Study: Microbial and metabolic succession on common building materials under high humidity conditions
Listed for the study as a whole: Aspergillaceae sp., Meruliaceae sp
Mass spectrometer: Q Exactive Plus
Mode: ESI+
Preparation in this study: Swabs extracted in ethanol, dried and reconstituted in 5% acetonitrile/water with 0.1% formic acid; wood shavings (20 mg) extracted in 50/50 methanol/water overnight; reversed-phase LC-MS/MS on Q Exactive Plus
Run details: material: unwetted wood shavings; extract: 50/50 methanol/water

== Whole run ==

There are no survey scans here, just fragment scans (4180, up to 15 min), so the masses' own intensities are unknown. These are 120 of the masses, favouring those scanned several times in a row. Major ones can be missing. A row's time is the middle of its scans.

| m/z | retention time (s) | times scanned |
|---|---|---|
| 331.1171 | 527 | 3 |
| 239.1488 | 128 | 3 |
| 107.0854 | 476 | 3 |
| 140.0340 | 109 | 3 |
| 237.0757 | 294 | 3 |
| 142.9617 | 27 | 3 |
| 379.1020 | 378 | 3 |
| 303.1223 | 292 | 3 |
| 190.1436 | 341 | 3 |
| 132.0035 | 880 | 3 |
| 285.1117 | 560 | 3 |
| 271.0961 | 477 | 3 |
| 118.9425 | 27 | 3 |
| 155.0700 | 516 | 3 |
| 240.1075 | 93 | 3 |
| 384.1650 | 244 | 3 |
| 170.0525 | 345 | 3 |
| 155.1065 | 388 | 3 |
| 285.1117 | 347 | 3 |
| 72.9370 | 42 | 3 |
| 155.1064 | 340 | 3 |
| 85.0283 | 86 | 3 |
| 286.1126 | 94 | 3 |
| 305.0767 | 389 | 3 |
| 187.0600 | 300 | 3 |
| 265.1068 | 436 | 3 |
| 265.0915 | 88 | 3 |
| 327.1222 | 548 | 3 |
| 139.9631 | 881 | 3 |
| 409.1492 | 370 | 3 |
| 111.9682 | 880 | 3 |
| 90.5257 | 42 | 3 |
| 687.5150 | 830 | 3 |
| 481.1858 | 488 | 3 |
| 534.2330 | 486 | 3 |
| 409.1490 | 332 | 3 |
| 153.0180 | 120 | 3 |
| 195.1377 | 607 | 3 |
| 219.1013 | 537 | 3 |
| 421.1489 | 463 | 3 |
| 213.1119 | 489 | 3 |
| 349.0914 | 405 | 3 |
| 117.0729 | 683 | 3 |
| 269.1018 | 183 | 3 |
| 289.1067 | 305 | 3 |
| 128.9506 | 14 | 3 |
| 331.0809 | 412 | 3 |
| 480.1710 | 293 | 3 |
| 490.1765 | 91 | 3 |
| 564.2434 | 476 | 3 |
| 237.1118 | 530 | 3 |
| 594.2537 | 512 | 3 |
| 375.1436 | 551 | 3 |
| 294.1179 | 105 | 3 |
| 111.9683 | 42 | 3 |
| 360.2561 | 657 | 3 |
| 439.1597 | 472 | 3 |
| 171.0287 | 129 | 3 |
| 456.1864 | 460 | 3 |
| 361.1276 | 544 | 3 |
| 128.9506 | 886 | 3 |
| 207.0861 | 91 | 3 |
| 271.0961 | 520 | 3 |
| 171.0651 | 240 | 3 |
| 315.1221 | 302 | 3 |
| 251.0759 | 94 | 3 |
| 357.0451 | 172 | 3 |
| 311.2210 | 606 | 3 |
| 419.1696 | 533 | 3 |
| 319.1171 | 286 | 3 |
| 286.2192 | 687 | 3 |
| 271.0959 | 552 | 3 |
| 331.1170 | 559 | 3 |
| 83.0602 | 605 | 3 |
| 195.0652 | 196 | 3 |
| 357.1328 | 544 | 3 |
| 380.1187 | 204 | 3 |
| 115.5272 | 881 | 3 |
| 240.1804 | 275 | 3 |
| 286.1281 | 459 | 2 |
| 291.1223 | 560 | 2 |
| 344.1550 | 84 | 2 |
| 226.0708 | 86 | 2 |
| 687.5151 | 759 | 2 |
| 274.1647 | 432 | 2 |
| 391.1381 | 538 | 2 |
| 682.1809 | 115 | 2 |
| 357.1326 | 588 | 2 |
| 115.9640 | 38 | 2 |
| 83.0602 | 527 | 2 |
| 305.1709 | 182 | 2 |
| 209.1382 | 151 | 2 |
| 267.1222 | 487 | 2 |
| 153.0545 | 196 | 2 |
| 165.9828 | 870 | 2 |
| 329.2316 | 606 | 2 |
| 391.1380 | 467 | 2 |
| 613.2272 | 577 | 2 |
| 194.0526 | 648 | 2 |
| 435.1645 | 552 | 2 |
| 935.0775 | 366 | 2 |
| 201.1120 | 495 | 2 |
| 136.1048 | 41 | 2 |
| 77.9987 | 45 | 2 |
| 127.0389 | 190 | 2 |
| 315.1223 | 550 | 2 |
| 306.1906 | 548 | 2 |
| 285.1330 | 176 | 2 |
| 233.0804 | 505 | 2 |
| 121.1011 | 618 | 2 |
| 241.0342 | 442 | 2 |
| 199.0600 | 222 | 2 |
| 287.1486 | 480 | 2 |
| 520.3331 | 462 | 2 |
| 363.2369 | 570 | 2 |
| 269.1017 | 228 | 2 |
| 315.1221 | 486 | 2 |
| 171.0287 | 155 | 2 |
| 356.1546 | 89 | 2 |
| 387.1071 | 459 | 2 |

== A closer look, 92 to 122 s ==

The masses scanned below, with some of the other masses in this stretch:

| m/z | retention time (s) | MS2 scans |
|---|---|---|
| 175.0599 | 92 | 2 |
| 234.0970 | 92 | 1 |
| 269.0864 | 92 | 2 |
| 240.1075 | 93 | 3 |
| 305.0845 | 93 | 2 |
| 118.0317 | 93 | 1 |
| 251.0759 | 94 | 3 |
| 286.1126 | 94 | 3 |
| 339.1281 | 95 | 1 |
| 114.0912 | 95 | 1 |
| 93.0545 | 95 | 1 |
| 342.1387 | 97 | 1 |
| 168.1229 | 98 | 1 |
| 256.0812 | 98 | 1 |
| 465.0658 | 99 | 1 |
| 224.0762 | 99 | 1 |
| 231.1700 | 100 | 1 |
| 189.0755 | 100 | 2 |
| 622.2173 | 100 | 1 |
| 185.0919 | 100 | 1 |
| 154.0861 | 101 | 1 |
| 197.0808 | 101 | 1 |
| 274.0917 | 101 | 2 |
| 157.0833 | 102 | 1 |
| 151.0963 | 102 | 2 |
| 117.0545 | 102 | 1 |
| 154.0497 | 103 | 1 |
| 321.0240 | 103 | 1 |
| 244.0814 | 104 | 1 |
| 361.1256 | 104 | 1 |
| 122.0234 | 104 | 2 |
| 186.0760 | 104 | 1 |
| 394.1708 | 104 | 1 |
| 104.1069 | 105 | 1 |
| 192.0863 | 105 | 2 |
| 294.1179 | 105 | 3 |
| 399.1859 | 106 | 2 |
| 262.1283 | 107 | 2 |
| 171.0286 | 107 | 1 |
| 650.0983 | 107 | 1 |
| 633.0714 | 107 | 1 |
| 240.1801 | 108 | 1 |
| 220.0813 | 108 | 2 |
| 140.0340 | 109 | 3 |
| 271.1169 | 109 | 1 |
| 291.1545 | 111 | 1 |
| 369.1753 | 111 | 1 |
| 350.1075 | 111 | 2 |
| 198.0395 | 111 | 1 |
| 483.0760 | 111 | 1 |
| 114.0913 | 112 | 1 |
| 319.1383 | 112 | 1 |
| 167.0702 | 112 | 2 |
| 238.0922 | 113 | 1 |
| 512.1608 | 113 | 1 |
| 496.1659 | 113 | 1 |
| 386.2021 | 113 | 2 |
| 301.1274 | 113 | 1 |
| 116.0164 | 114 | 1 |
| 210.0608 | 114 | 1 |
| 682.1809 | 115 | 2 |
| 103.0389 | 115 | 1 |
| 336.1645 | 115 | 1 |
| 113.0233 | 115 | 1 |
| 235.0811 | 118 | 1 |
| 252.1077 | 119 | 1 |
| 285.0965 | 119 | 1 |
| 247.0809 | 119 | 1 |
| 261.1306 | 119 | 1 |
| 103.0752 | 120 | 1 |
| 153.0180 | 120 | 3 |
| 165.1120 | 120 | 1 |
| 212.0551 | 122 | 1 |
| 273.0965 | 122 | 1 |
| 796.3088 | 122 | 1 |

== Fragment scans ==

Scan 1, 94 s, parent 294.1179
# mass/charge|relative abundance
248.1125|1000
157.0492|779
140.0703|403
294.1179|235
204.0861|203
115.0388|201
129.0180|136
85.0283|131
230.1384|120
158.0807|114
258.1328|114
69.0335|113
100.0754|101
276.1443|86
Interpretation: C11H20NO8+; most likely C11H19NO8 as [M+H]+. No structure assigned. Estimated probability 0.95. Likely class: Carboxylic acids and derivatives.
Assigned peaks: 69.0335 C4H5O+; 85.0283 C4H5O2+; 100.0754 C5H10NO+; 115.0388 C5H7O3+; 129.0180 C5H5O4+; 140.0703 C7H10NO2+; 157.0492 C7H9O4+; 158.0807 C7H12NO3+; 204.0861 C8H14NO5+ loss of C3H6O3; 248.1125 C10H18NO6+ loss of CH2O2; 294.1179 C11H20NO8+ precursor

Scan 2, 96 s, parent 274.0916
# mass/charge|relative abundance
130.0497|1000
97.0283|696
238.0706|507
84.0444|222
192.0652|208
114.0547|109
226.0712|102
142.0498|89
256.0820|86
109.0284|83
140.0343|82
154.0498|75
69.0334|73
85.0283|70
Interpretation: Ion formula C11H16NO7+; adduct and structure open. Estimated probability 0.99. Likely class: Carboxylic acids and derivatives.
Assigned peaks: 69.0334 C4H5O+; 84.0444 C4H6NO+; 85.0283 C4H5O2+; 97.0283 C5H5O2+; 109.0284 C6H5O2+; 114.0547 C5H8NO2+; 130.0497 C5H8NO3+; 140.0343 C6H6NO3+; 142.0498 C6H8NO3+; 154.0498 C7H8NO3+; 192.0652 C10H10NO3+; 226.0712 C10H12NO5+ loss of CH4O2; 238.0706 C11H12NO5+ loss of 2 H2O; 256.0820 C11H14NO6+ loss of H2O
Candidates for C11H17NO8 [M+H-H2O]+, with the chance of each: N-Fructosyl pyroglutamate, O=C(O)C1CCC(=O)N1CC1(O)OC(CO)C(O)C1O: 12%; O=C(O)C1CCC(=O)N1CC1(O)OCC(O)C(O)C1O: 7%; O=C(CN1C(=O)CCC1C(=O)O)C(O)C(O)C(O)CO: 4%; none of these: 77%

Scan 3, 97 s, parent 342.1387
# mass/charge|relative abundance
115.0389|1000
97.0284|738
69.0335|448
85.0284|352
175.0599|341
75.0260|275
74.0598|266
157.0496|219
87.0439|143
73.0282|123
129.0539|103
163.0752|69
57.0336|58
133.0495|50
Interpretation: Ion formula C12H24NO10+; adduct and structure open. Estimated probability 1.00. Likely class: Organooxygen compounds.
Assigned peaks: 57.0336 C3H5O+; 69.0335 C4H5O+; 73.0282 C3H5O2+; 85.0284 C4H5O2+; 87.0439 C4H7O2+; 97.0284 C5H5O2+; 115.0389 C5H7O3+; 129.0539 C6H9O3+; 133.0495 C5H9O4+; 157.0496 C7H9O4+; 163.0752 C10H11O2+; 175.0599 C7H11O5+

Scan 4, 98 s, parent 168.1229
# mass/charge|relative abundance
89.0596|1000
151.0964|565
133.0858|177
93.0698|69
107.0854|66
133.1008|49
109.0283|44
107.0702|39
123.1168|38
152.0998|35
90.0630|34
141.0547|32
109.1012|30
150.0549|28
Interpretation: Likely Triethylene glycol, OCCOCCOCCO (C6H14O4, [M+NH4]+). Estimated probability 0.79. Likely class: Organooxygen compounds.
Assigned peaks: 89.0596 C4H9O2+ from *CCOCCO; 133.0858 C6H13O3+ loss of H2O + NH3; 151.0964 C6H15O4+ loss of NH3
Candidates for C6H14O4 [M+NH4]+, with the chance of each: Triethylene glycol, OCCOCCOCCO: 79%; none of these: 21%

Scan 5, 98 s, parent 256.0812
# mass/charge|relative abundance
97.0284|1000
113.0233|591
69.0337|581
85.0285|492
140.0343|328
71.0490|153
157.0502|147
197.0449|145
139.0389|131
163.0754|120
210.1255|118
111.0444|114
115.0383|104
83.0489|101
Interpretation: Best ion formula, uncertain: C11H14NO6+. Estimated probability 0.90.
Assigned peaks: 69.0337 C4H5O+; 71.0490 C4H7O+; 83.0489 C5H7O+; 85.0285 C4H5O2+; 97.0284 C5H5O2+; 111.0444 C6H7O2+; 113.0233 C5H5O3+; 115.0383 C5H7O3+; 139.0389 C7H7O3+; 140.0343 C6H6NO3+; 157.0502 C7H9O4+ loss of C4H5NO2; 163.0754 C10H11O2+ loss of CH3NO4; 197.0449 C9H9O5+ loss of C2H5NO

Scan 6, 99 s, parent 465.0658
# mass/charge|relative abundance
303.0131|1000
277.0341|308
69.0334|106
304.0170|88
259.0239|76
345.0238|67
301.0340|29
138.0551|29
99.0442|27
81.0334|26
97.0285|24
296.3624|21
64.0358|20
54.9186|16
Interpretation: Ion formula C20H17O13+; adduct and structure open. Estimated probability 0.96. Likely class: Tannins.
Assigned peaks: 69.0334 C4H5O+; 259.0239 C13H7O6+; 277.0341 C13H9O7+; 345.0238 C16H9O9+
Candidates, with the chance of each: O=C1OCC2OC(O)C(O)C(OC(=O)c3cc(O)c(O)c4oc5c(O)c(O)cc1c5c34)C2O as [M+H]+ (in silico): 7%; O=C1OCC2OC(O)C(OC(=O)c3cc(O)c(O)c(O)c3-c3c1cc(O)c(O)c3O)C(O)C2O as [M+H-H2O]+: 4%; O=C1OCC2OC(O)C(O)C(O)C2OC(=O)c2cc(O)c(O)c3oc4c(O)c(O)cc1c4c23 as [M+H]+ (in silico): 4%; O=C1OC2C(O)OC(CO)C(O)C2OC(=O)c2cc(O)c(O)c(O)c2-c2c1cc(O)c(O)c2O as [M+H-H2O]+: 3%; O=C1OC2OC(CO)C(O)C(O)C2OC(=O)c2cc(O)c(O)c3oc4c(O)c(O)cc1c4c23 as [M+H]+ (in silico): 3%; none of these: 79%

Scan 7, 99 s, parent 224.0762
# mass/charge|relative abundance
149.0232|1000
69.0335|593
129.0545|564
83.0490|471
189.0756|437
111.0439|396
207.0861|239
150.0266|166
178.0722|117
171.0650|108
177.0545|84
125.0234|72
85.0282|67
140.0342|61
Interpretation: Low-mass fragments fit 85.0282 C4H5O2+. Formula: undetermined. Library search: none.

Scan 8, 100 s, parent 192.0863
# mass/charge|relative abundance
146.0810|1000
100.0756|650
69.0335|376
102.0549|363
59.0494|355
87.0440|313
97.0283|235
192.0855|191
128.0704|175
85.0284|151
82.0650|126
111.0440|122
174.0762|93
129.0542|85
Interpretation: Ion formula C7H14NO5+; adduct and structure open. This ion alone may not settle the call. Estimated probability 0.97.
Assigned peaks: 59.0494 C3H7O+; 69.0335 C4H5O+; 82.0650 C5H8N+; 85.0284 C4H5O2+; 87.0440 C4H7O2+; 97.0283 C5H5O2+; 100.0756 C5H10NO+ loss of C2H4O4; 102.0549 C4H8NO2+ loss of C3H6O3; 111.0440 C6H7O2+; 128.0704 C6H10NO2+ loss of CH2O2 + H2O; 129.0542 C6H9O3+ loss of CH5NO2; 146.0810 C6H12NO3+ loss of CH2O2; 174.0762 C7H12NO4+ loss of H2O; 192.0855 C7H14NO5+ precursor

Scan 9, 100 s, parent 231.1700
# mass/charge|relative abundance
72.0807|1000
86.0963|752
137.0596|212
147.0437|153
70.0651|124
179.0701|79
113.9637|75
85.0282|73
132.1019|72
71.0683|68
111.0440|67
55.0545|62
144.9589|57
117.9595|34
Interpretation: Tentatively ValylIsoleucine, CCC(C)C(NC(=O)C(N)C(C)C)C(=O)O or a related isomer (C11H22N2O3, [M+H]+). Estimated probability 0.52. Likely class: Carboxylic acids and derivatives.
Assigned peaks: 55.0545 C4H7+; 70.0651 C4H8N+; 72.0807 C4H10N+; 85.0282 C4H5O2+; 86.0963 C5H12N+; 111.0440 C6H7O2+; 132.1019 C6H14NO2+ loss of C5H9NO

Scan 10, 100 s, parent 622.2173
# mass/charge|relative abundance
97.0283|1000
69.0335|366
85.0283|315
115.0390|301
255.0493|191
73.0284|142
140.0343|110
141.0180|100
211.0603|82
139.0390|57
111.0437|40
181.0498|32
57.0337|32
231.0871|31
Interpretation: C22H40NO19+; most likely C22H36O19 as [M+NH4]+. No structure assigned. Estimated probability 0.97. Likely class: Organooxygen compounds.
Assigned peaks: 69.0335 C4H5O+; 73.0284 C3H5O2+; 85.0283 C4H5O2+; 97.0283 C5H5O2+; 115.0390 C5H7O3+; 139.0390 C7H7O3+; 141.0180 C6H5O4+; 211.0603 C10H11O5+; 255.0493 C11H11O7+

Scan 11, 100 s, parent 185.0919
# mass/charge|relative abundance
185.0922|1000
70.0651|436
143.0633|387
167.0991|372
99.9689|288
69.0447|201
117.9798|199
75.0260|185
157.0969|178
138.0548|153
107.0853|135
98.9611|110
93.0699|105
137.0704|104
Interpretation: Best ion formula, uncertain: C8H13N2O3+. This ion alone may not settle the call.

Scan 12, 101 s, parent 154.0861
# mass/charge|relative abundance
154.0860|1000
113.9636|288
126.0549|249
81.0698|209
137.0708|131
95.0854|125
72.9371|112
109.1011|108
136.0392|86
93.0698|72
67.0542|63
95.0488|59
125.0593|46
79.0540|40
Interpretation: Ion formula C8H12NO2+; adduct and structure open. Estimated probability 0.98.
Assigned peaks: 67.0542 C5H7+ loss of C3H5NO2; 79.0540 C6H7+ loss of C2H5NO2; 81.0698 C6H9+ loss of C2H3NO2; 93.0698 C7H9+ loss of CH3NO2; 95.0488 C6H7O+ loss of C2H5NO; 95.0854 C7H11+ loss of CHNO2; 125.0593 C7H9O2+ loss of CH3N; 126.0549 C6H8NO2+ loss of C2H4; 154.0860 C8H12NO2+ precursor
Candidates, with the chance of each: 4-Hydroxyacetophenone, CC(=O)c1ccc(O)cc1 as [M+NH4]+: 7%; 4,5,6,7,8,8a-hexahydrocyclohepta[d][1,3]oxazol-2-one, O=C1N=C2CCCCCC2O1 as [M+H]+: 4%; 2-hydroxy-4-methylcyclohexa-2,4-diene-1-carboxamide, CC1=CCC(C(N)=O)C(O)=C1 as [M+H]+: 3%; none of these: 86%

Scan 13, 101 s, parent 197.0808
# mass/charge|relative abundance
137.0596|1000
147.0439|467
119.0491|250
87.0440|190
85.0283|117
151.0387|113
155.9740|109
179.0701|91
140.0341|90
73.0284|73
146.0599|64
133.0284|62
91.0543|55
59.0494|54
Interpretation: Tentatively 4Hydroxy3MEthoxyPhenylPropionic acid, COc1cc(CCC(=O)O)ccc1O or a related isomer (C10H12O4, [M+H]+). Estimated probability 0.61.
Assigned peaks: 59.0494 C3H7O+; 73.0284 C3H5O2+; 85.0283 C4H5O2+; 87.0440 C4H7O2+; 91.0543 C7H7+; 119.0491 C8H7O+ loss of C2H6O3; 133.0284 C8H5O2+; 137.0596 C8H9O2+ loss of C2H4O2; 147.0439 C9H7O2+; 151.0387 C8H7O3+ loss of C2H6O; 179.0701 C10H11O3+ loss of H2O
Candidates for C10H12O4 [M+H]+, with the chance of each: 4Hydroxy3MEthoxyPhenylPropionic acid, COc1cc(CCC(=O)O)ccc1O: 15%; COc1cc(CC(=O)CO)ccc1O: 9%; 1-(4-hydroxy-3-methoxyphenyl)-2-methoxyethanone, COCC(=O)c1ccc(O)c(OC)c1: 8%; none of these: 68%

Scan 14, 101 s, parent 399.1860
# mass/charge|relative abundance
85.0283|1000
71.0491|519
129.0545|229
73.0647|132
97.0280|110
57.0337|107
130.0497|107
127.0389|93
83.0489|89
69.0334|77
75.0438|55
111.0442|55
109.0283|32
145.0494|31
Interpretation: C16H31O11+; most likely C16H30O11 as [M+H]+. No structure assigned. Estimated probability 0.99. Likely class: Organooxygen compounds.
Assigned peaks: 57.0337 C3H5O+; 69.0334 C4H5O+; 71.0491 C4H7O+; 73.0647 C4H9O+; 75.0438 C3H7O2+; 83.0489 C5H7O+; 85.0283 C4H5O2+; 97.0280 C5H5O2+; 111.0442 C6H7O2+; 127.0389 C6H7O3+; 129.0545 C6H9O3+

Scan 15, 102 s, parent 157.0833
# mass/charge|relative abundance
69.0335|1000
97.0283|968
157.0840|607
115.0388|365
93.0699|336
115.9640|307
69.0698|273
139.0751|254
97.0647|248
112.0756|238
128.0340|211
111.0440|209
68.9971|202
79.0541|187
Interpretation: Best ion formula, uncertain: C6H14NaO3+. This scan alone may not settle the call.

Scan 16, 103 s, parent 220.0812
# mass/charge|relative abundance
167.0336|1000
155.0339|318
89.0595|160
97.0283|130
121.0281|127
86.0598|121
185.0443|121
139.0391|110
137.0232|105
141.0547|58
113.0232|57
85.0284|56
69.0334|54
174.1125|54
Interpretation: C8H14NO6+; most likely C8H10O6 as [M+NH4]+. No structure assigned. Estimated probability 0.95.
Assigned peaks: 69.0334 C4H5O+; 85.0284 C4H5O2+; 89.0595 C4H9O2+; 97.0283 C5H5O2+; 113.0232 C5H5O3+; 121.0281 C7H5O2+; 137.0232 C7H5O3+; 139.0391 C7H7O3+; 141.0547 C7H9O3+ loss of CH5NO3; 155.0339 C7H7O4+; 167.0336 C8H7O4+ loss of 2 H2O + NH3; 185.0443 C8H9O5+ loss of H2O + NH3
Candidates for C8H10O6 [M+NH4]+, with the chance of each: 5-(1,2,3-trihydroxypropyl)furan-2-carboxylic acid, O=C(O)c1ccc(C(O)C(O)CO)o1: 48%; 6-(1,2-dihydroxyethyl)oxepane-3,4,5-trione, O=C1COCC(C(O)CO)C(=O)C1=O: 10%; O=C1C=C2C(O)C(CO)OC(O)C2O1: 6%; none of these: 36%

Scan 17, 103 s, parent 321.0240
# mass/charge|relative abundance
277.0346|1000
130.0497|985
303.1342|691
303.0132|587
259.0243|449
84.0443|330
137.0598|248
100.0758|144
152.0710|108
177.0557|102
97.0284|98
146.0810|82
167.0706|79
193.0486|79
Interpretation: C14H9O9+; most likely C14H8O9 as [M+H]+. No structure assigned.

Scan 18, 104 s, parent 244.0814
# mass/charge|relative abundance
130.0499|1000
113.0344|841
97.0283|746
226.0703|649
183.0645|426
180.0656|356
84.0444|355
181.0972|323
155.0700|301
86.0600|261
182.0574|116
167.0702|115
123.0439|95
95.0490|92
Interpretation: C10H14NO6+; most likely C10H13NO6 as [M+H]+. No structure assigned. Estimated probability 0.95. Likely class: Carboxylic acids and derivatives.
Assigned peaks: 84.0444 C4H6NO+; 86.0600 C4H8NO+; 95.0490 C6H7O+; 97.0283 C5H5O2+; 123.0439 C7H7O2+; 130.0499 C5H8NO3+; 155.0700 C8H11O3+ loss of C2H3NO3; 167.0702 C9H11O3+ loss of CH3NO3; 180.0656 C9H10NO3+ loss of CH2O2 + H2O; 182.0574 C9H10O4+•; 183.0645 C9H11O4+ loss of CH3NO2; 226.0703 C10H12NO5+ loss of H2O
Candidates for C10H13NO6 [M+H]+, with the chance of each: CC(=O)C=CC(=O)NC(CCC(=O)O)C(=O)O (in silico): 13%; CC(C=O)=CC(=O)NC(CCC(=O)O)C(=O)O (in silico): 5%; none of these: 82%

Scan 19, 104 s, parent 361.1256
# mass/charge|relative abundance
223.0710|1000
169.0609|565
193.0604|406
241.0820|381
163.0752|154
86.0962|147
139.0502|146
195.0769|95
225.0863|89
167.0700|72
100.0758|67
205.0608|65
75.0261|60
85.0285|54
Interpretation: Low-mass fragments fit 169.0609 C7H9N2O3+, 139.0502 C6H7N2O2+, 100.0758 C5H10NO+, 86.0962 C5H12N+, 85.0285 C4H5O2+. Formula candidates: C15H17N6O5+ 0.31. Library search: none.

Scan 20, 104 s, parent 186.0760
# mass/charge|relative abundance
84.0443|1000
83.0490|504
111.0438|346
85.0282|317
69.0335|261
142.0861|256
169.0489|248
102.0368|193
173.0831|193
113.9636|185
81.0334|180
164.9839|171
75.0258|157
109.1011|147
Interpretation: C8H12NO4+; most likely C8H11NO4 as [M+H]+. No structure assigned. Estimated probability 0.71.
Assigned peaks: 69.0335 C4H5O+; 81.0334 C5H5O+; 83.0490 C5H7O+; 84.0443 C4H6NO+; 85.0282 C4H5O2+; 111.0438 C6H7O2+ loss of C2H5NO2; 142.0861 C7H12NO2+ loss of CO2; 169.0489 C8H9O4+ loss of NH3

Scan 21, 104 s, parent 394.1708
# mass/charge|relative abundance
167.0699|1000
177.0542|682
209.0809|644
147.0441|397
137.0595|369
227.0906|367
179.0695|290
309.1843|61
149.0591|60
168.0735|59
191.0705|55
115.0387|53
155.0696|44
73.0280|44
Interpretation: C16H28NO10+; most likely C16H24O10 as [M+NH4]+. No structure assigned. Estimated probability 0.99.
Assigned peaks: 73.0280 C3H5O2+; 115.0387 C5H7O3+; 137.0595 C8H9O2+; 147.0441 C9H7O2+; 149.0591 C9H9O2+; 155.0696 C8H11O3+; 167.0699 C9H11O3+; 177.0542 C10H9O3+; 179.0695 C10H11O3+; 191.0705 C11H11O3+; 209.0809 C11H13O4+; 227.0906 C11H15O5+
Candidates for C16H24O10 [M+NH4]+, with the chance of each: COc1cc(C(O)C(O)CO)cc(OC)c1OC1OCC(O)C(O)C1O (in silico): 8%; COc1cc(C(OC2OCC(O)C(O)C2O)C(O)CO)cc(OC)c1O (in silico): 5%; COc1cc(C(O)C(CO)OC2OCC(O)C(O)C2O)cc(OC)c1O (in silico): 3%; none of these: 84%

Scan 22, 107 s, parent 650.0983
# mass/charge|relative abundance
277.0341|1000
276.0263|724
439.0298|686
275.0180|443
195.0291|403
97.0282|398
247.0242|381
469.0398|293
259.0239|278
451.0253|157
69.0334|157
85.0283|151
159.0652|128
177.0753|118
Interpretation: Ion formula C27H24NO18+; adduct and structure open. Estimated probability 0.99. Likely class: Tannins.
Assigned peaks: 69.0334 C4H5O+; 85.0283 C4H5O2+; 97.0282 C5H5O2+; 159.0652 C7H11O4+; 177.0753 C7H13O5+; 195.0291 C9H7O5+; 247.0242 C12H7O6+; 259.0239 C13H7O6+; 275.0180 C13H7O7+; 276.0263 C13H8O7+•; 277.0341 C13H9O7+; 439.0298 C21H11O11+; 469.0398 C22H13O12+

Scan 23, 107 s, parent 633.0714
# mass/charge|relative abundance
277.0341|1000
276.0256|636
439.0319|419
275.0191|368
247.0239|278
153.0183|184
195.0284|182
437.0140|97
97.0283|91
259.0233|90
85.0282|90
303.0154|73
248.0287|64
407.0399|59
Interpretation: C27H21O18+; most likely C27H20O18 as [M+H]+. No structure assigned. Estimated probability 0.79. Likely class: Tannins.
Assigned peaks: 85.0282 C4H5O2+; 97.0283 C5H5O2+; 153.0183 C7H5O4+; 195.0284 C9H7O5+; 247.0239 C12H7O6+; 259.0233 C13H7O6+; 275.0191 C13H7O7+; 276.0256 C13H8O7+•; 277.0341 C13H9O7+; 407.0399 C21H11O9+
Candidates for C27H20O18 [M+H]+, with the chance of each: O=C1Oc2c(c(O)cc3c2-c2c(cc(O)c(O)c2O)C(=O)OC2C(COC3=O)OC(O)C(O)C2O)Oc2c1cc(O)c(O)c2O: 7%; O=C1OC(CO)C(O)C2OC(=O)c3c(c(O)c(O)c(O)c3-c3c(O)c(O)c(O)c4c3C(=O)OC2C4O)-c2cc1c(O)c(O)c2O: 5%; Castalin, O=C1OC(CO)C(O)C2OC(=O)c3c(c(O)c(O)c(O)c3-c3c(O)c(O)c(O)c4c3C(=O)OC2C4O)-c2c1cc(O)c(O)c2O: 4%; none of these: 84%

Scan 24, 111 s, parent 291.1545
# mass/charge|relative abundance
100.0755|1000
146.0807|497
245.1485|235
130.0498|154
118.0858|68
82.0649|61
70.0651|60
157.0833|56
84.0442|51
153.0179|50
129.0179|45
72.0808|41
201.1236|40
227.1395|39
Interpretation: C12H23N2O6+; most likely C12H22N2O6 as [M+H]+. No structure assigned. Estimated probability 0.96. Likely class: Carboxylic acids and derivatives.
Assigned peaks: 70.0651 C4H8N+; 72.0808 C4H10N+; 82.0649 C5H8N+; 84.0442 C4H6NO+; 100.0755 C5H10NO+; 118.0858 C5H12NO2+; 129.0179 C5H5O4+; 130.0498 C5H8NO3+; 146.0807 C6H12NO3+; 153.0179 C7H5O4+; 245.1485 C11H21N2O4+ loss of CH2O2

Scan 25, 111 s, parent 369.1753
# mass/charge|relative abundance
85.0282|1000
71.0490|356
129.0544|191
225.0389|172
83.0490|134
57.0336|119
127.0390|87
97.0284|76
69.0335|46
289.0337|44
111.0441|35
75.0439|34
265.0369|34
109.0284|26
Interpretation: C15H29O10+; most likely C15H28O10 as [M+H]+. No structure assigned. Estimated probability 0.98. Likely class: Organooxygen compounds.
Assigned peaks: 57.0336 C3H5O+; 69.0335 C4H5O+; 71.0490 C4H7O+; 83.0490 C5H7O+; 85.0282 C4H5O2+; 97.0284 C5H5O2+; 127.0390 C6H7O3+; 129.0544 C6H9O3+
Candidates for C15H28O10 [M+H]+, with the chance of each: CC(C)OC1OC(COC2OC(C)C(O)C(O)C2O)C(O)C(O)C1O: 13%; none of these: 87%

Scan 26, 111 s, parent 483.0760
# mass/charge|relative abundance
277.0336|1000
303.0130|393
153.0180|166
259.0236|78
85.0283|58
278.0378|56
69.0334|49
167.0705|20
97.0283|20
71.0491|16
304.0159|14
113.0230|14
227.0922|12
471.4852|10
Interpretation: Ion formula C20H19O14+; adduct and structure open. Estimated probability 1.00. Likely class: Tannins.
Assigned peaks: 69.0334 C4H5O+; 85.0283 C4H5O2+; 153.0180 C7H5O4+; 259.0236 C13H7O6+; 277.0336 C13H9O7+

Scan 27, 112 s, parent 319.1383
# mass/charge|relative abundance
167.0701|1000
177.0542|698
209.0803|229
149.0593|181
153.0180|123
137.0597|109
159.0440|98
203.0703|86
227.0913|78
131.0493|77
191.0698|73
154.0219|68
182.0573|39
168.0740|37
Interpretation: C14H23O8+; most likely C14H22O8 as [M+H]+. No structure assigned. Estimated probability 0.98.
Assigned peaks: 131.0493 C9H7O+; 137.0597 C8H9O2+; 149.0593 C9H9O2+; 153.0180 C7H5O4+; 159.0440 C10H7O2+; 167.0701 C9H11O3+; 191.0698 C11H11O3+; 203.0703 C12H11O3+; 209.0803 C11H13O4+; 227.0913 C11H15O5+ loss of C3H8O3

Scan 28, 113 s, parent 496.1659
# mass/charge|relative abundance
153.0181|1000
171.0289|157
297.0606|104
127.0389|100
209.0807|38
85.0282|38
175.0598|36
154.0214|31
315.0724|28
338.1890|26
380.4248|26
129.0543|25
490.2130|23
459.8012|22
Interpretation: C19H30NO14+; most likely C19H26O14 as [M+NH4]+. No structure assigned. Estimated probability 0.79.
Assigned peaks: 127.0389 C6H7O3+; 153.0181 C7H5O4+; 171.0289 C7H7O5+

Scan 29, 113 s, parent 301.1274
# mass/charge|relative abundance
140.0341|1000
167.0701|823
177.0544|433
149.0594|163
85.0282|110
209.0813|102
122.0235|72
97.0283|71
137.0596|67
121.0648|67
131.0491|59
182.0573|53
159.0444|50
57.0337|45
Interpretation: Ion formula C14H21O7+; adduct and structure open. This ion alone may not settle the call. Some main peaks are unassigned, so the spectrum may be mixed.

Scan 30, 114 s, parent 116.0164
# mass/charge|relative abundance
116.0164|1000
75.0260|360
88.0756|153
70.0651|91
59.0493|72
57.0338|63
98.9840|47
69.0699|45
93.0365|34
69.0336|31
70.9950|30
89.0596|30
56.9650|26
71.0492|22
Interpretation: Best ion formula, uncertain: C4H6NOS+.

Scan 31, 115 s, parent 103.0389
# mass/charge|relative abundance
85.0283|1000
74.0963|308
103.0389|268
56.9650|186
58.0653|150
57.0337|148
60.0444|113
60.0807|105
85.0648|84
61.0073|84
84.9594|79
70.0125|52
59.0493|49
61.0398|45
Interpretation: C4H7O3+; most likely C4H6O3 as [M+H]+. No structure assigned. Estimated probability 0.99.
Assigned peaks: 57.0337 C3H5O+ loss of CH2O2; 59.0493 C3H7O+ loss of CO2; 85.0283 C4H5O2+ loss of H2O; 103.0389 C4H7O3+ precursor
Candidates for C4H6O3 [M+H]+, with the chance of each: Acetoacetic acid, CC(=O)CC(=O)O: 29%; T-HCA, O=C(O)C=CCO: 8%; none of these: 63%

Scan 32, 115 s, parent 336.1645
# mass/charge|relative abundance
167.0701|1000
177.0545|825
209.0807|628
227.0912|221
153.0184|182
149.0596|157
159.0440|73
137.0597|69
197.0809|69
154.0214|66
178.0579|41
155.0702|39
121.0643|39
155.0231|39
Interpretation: Appears at about the same time as scan 27, and together they fit one molecule, C14H22O8, as [M+H]+ there and [M+NH4]+ here. So this ion is probably C14H26NO8+.
Assigned peaks: 137.0597 C8H9O2+; 149.0596 C9H9O2+; 153.0184 C7H5O4+; 159.0440 C10H7O2+; 167.0701 C9H11O3+; 177.0545 C10H9O3+; 209.0807 C11H13O4+; 227.0912 C11H15O5+

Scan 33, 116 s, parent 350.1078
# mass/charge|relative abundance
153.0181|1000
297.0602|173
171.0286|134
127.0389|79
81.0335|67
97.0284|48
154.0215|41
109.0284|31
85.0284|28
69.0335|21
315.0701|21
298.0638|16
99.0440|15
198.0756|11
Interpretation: Ion formula C13H20NO10+; adduct and structure open. Estimated probability 0.99. Likely class: Benzene and substituted derivatives.
Assigned peaks: 81.0335 C5H5O+; 97.0284 C5H5O2+; 127.0389 C6H7O3+; 153.0181 C7H5O4+; 171.0286 C7H7O5+; 297.0602 C13H13O8+ loss of 2 H2O + NH3

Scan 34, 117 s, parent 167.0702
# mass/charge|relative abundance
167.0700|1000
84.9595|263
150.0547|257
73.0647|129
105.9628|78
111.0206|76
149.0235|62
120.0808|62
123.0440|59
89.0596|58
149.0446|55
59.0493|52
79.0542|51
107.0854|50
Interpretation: Low-mass fragments fit 123.0440 C7H7O2+, 107.0854 C8H11+, 89.0596 C4H9O2+, 79.0542 C6H7+, 73.0647 C4H9O+, 59.0493 C3H7O+. Formula: undetermined. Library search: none.

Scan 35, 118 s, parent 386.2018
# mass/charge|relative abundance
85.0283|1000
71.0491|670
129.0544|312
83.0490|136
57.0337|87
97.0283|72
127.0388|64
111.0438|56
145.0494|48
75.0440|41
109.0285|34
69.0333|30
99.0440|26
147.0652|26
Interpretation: Appears at about the same time as scan 25, and together they fit one molecule, C15H28O10, as [M+H]+ there and [M+NH4]+ here. That would make the ion C15H32NO10+.
Assigned peaks: 57.0337 C3H5O+; 71.0491 C4H7O+; 75.0440 C3H7O2+; 83.0490 C5H7O+; 85.0283 C4H5O2+; 97.0283 C5H5O2+; 111.0438 C6H7O2+; 127.0388 C6H7O3+; 129.0544 C6H9O3+; 145.0494 C6H9O4+
Candidates for C15H28O10 [M+NH4]+, with the chance of each: CC(C)OC1OC(COC2OC(C)C(O)C(O)C2O)C(O)C(O)C1O: 21%; CCCOC1OC(COC2OC(C)C(O)C(O)C2O)C(O)C(O)C1O (in silico): 5%; none of these: 74%

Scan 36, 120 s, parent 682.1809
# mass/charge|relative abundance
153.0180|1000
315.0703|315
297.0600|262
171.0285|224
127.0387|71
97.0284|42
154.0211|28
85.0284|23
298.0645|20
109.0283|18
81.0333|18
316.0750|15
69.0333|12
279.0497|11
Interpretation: C26H36NO20+; most likely C13H16O10 as [2M+NH4]+. No structure assigned. This ion alone may not settle the call. Estimated probability 0.90.
Assigned peaks: 97.0284 C5H5O2+; 127.0387 C6H7O3+; 153.0180 C7H5O4+; 171.0285 C7H7O5+; 297.0600 C13H13O8+; 315.0703 C13H15O9+

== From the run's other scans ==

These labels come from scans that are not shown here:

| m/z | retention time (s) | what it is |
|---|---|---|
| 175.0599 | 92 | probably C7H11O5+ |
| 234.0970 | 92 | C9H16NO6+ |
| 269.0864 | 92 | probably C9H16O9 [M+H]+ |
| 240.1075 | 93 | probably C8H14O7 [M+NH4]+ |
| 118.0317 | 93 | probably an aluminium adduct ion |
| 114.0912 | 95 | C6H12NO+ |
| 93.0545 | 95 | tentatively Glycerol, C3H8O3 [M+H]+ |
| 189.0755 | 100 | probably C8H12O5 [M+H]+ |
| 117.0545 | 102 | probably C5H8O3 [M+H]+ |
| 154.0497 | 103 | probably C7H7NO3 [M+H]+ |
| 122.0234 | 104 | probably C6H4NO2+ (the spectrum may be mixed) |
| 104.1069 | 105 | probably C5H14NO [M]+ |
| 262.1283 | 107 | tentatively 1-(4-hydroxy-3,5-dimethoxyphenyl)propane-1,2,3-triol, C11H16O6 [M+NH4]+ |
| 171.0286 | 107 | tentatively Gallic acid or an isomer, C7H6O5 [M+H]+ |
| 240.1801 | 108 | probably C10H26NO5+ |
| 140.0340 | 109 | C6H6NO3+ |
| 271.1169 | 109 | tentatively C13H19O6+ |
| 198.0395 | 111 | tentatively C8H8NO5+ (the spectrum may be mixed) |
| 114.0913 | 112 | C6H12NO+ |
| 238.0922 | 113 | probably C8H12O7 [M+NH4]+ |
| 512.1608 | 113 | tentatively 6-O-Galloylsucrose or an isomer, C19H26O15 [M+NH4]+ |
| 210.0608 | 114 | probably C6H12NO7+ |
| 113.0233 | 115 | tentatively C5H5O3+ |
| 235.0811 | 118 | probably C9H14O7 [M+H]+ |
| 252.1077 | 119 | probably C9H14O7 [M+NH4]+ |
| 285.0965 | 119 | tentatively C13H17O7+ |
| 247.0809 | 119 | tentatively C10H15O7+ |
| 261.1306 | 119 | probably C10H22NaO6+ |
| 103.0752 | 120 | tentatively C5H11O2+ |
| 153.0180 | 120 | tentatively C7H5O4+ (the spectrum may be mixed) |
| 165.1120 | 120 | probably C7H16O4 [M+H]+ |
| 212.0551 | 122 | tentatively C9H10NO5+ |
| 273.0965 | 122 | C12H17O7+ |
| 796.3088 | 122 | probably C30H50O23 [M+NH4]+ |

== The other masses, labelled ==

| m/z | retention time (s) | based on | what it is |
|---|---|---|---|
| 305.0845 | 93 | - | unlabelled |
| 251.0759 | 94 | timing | probably [M+H-H2O]+ of the molecule that gives 269.0864 (C9H16O9) |
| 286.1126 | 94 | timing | probably [M+NH4]+ of the molecule that gives 269.0864 (C9H16O9) |
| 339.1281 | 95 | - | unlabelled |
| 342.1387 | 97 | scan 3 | C12H24NO10+ |
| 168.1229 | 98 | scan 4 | likely Triethylene glycol, C6H14O4 [M+NH4]+, usually a lab contaminant |
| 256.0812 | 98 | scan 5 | tentatively C11H14NO6+ |
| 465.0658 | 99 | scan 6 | C20H17O13+ |
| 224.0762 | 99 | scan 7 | unlabelled |
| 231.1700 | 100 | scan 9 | tentatively ValylIsoleucine or an isomer, C11H22N2O3 [M+H]+ |
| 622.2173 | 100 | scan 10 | probably C22H36O19 [M+NH4]+ |
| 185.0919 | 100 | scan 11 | tentatively C8H13N2O3+ |
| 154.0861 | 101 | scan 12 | C8H12NO2+ |
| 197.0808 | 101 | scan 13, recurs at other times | tentatively 4Hydroxy3MEthoxyPhenylPropionic acid or an isomer, C10H12O4 [M+H]+ (perhaps background, or a peak's tail) |
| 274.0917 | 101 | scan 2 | C11H16NO7+ |
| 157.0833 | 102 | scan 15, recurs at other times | tentatively C6H14NaO3+ (perhaps background, or a peak's tail) |
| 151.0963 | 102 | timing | probably [M+H]+ of the molecule that gives 168.1229 (likely Triethylene glycol), usually a lab contaminant |
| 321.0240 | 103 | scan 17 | probably C14H8O9 [M+H]+ |
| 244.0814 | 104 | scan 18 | probably C10H13NO6 [M+H]+ |
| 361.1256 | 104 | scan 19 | unlabelled |
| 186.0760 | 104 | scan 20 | probably C8H11NO4 [M+H]+ |
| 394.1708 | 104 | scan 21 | probably C16H24O10 [M+NH4]+ |
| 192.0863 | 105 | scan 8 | probably C7H14NO5+ |
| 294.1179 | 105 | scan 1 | probably C11H19NO8 [M+H]+ |
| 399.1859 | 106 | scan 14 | probably C16H30O11 [M+H]+ |
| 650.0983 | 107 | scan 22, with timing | probably [M+NH4]+ of the molecule that gives 633.0714 (C27H20O18) |
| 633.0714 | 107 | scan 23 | probably C27H20O18 [M+H]+ |
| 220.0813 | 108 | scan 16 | probably C8H10O6 [M+NH4]+ |
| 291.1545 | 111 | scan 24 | probably C12H22N2O6 [M+H]+ |
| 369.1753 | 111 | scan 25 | probably C15H28O10 [M+H]+ |
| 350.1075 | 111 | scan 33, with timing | probably [M+NH4]+ of the molecule that gives 682.1809 (C13H16O10) |
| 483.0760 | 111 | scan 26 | C20H19O14+ |
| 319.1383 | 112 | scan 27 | probably C14H22O8 [M+H]+ |
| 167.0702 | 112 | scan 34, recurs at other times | unlabelled (perhaps background, or a peak's tail) |
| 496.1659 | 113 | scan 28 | probably C19H26O14 [M+NH4]+ |
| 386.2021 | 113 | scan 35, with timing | probably [M+NH4]+ of the molecule that gives 369.1753 (C15H28O10) |
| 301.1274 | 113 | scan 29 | probably C14H21O7+ (the spectrum may be mixed) |
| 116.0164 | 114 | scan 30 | tentatively C4H6NOS+ |
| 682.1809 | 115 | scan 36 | probably C13H16O10 [2M+NH4]+ |
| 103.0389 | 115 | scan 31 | probably C4H6O3 [M+H]+ |
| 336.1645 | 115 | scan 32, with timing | probably [M+NH4]+ of the molecule that gives 319.1383 (C14H22O8) |

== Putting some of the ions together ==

- At 92 s, 3 masses probably come from one molecule, C9H16O9: 269.0864 [M+H]+, 286.1126 [M+NH4]+ and 251.0759 [M+H-H2O]+.
- At 98 s, 2 masses probably come from one molecule, likely Triethylene glycol (C6H14O4), usually a lab contaminant: 168.1229 [M+NH4]+ and 151.0963 [M+H]+.
- At 107 s, 2 masses probably come from one molecule, C27H20O18: 633.0714 [M+H]+ and 650.0983 [M+NH4]+.
- At 111 s, 2 masses probably come from one molecule, C15H28O10: 369.1753 [M+H]+ and 386.2021 [M+NH4]+.
- At 112 s, 2 masses probably come from one molecule, C14H22O8: 319.1383 [M+H]+ and 336.1645 [M+NH4]+.
- At 115 s, 2 masses probably come from one molecule, C13H16O10: 682.1809 [2M+NH4]+ and 350.1075 [M+NH4]+.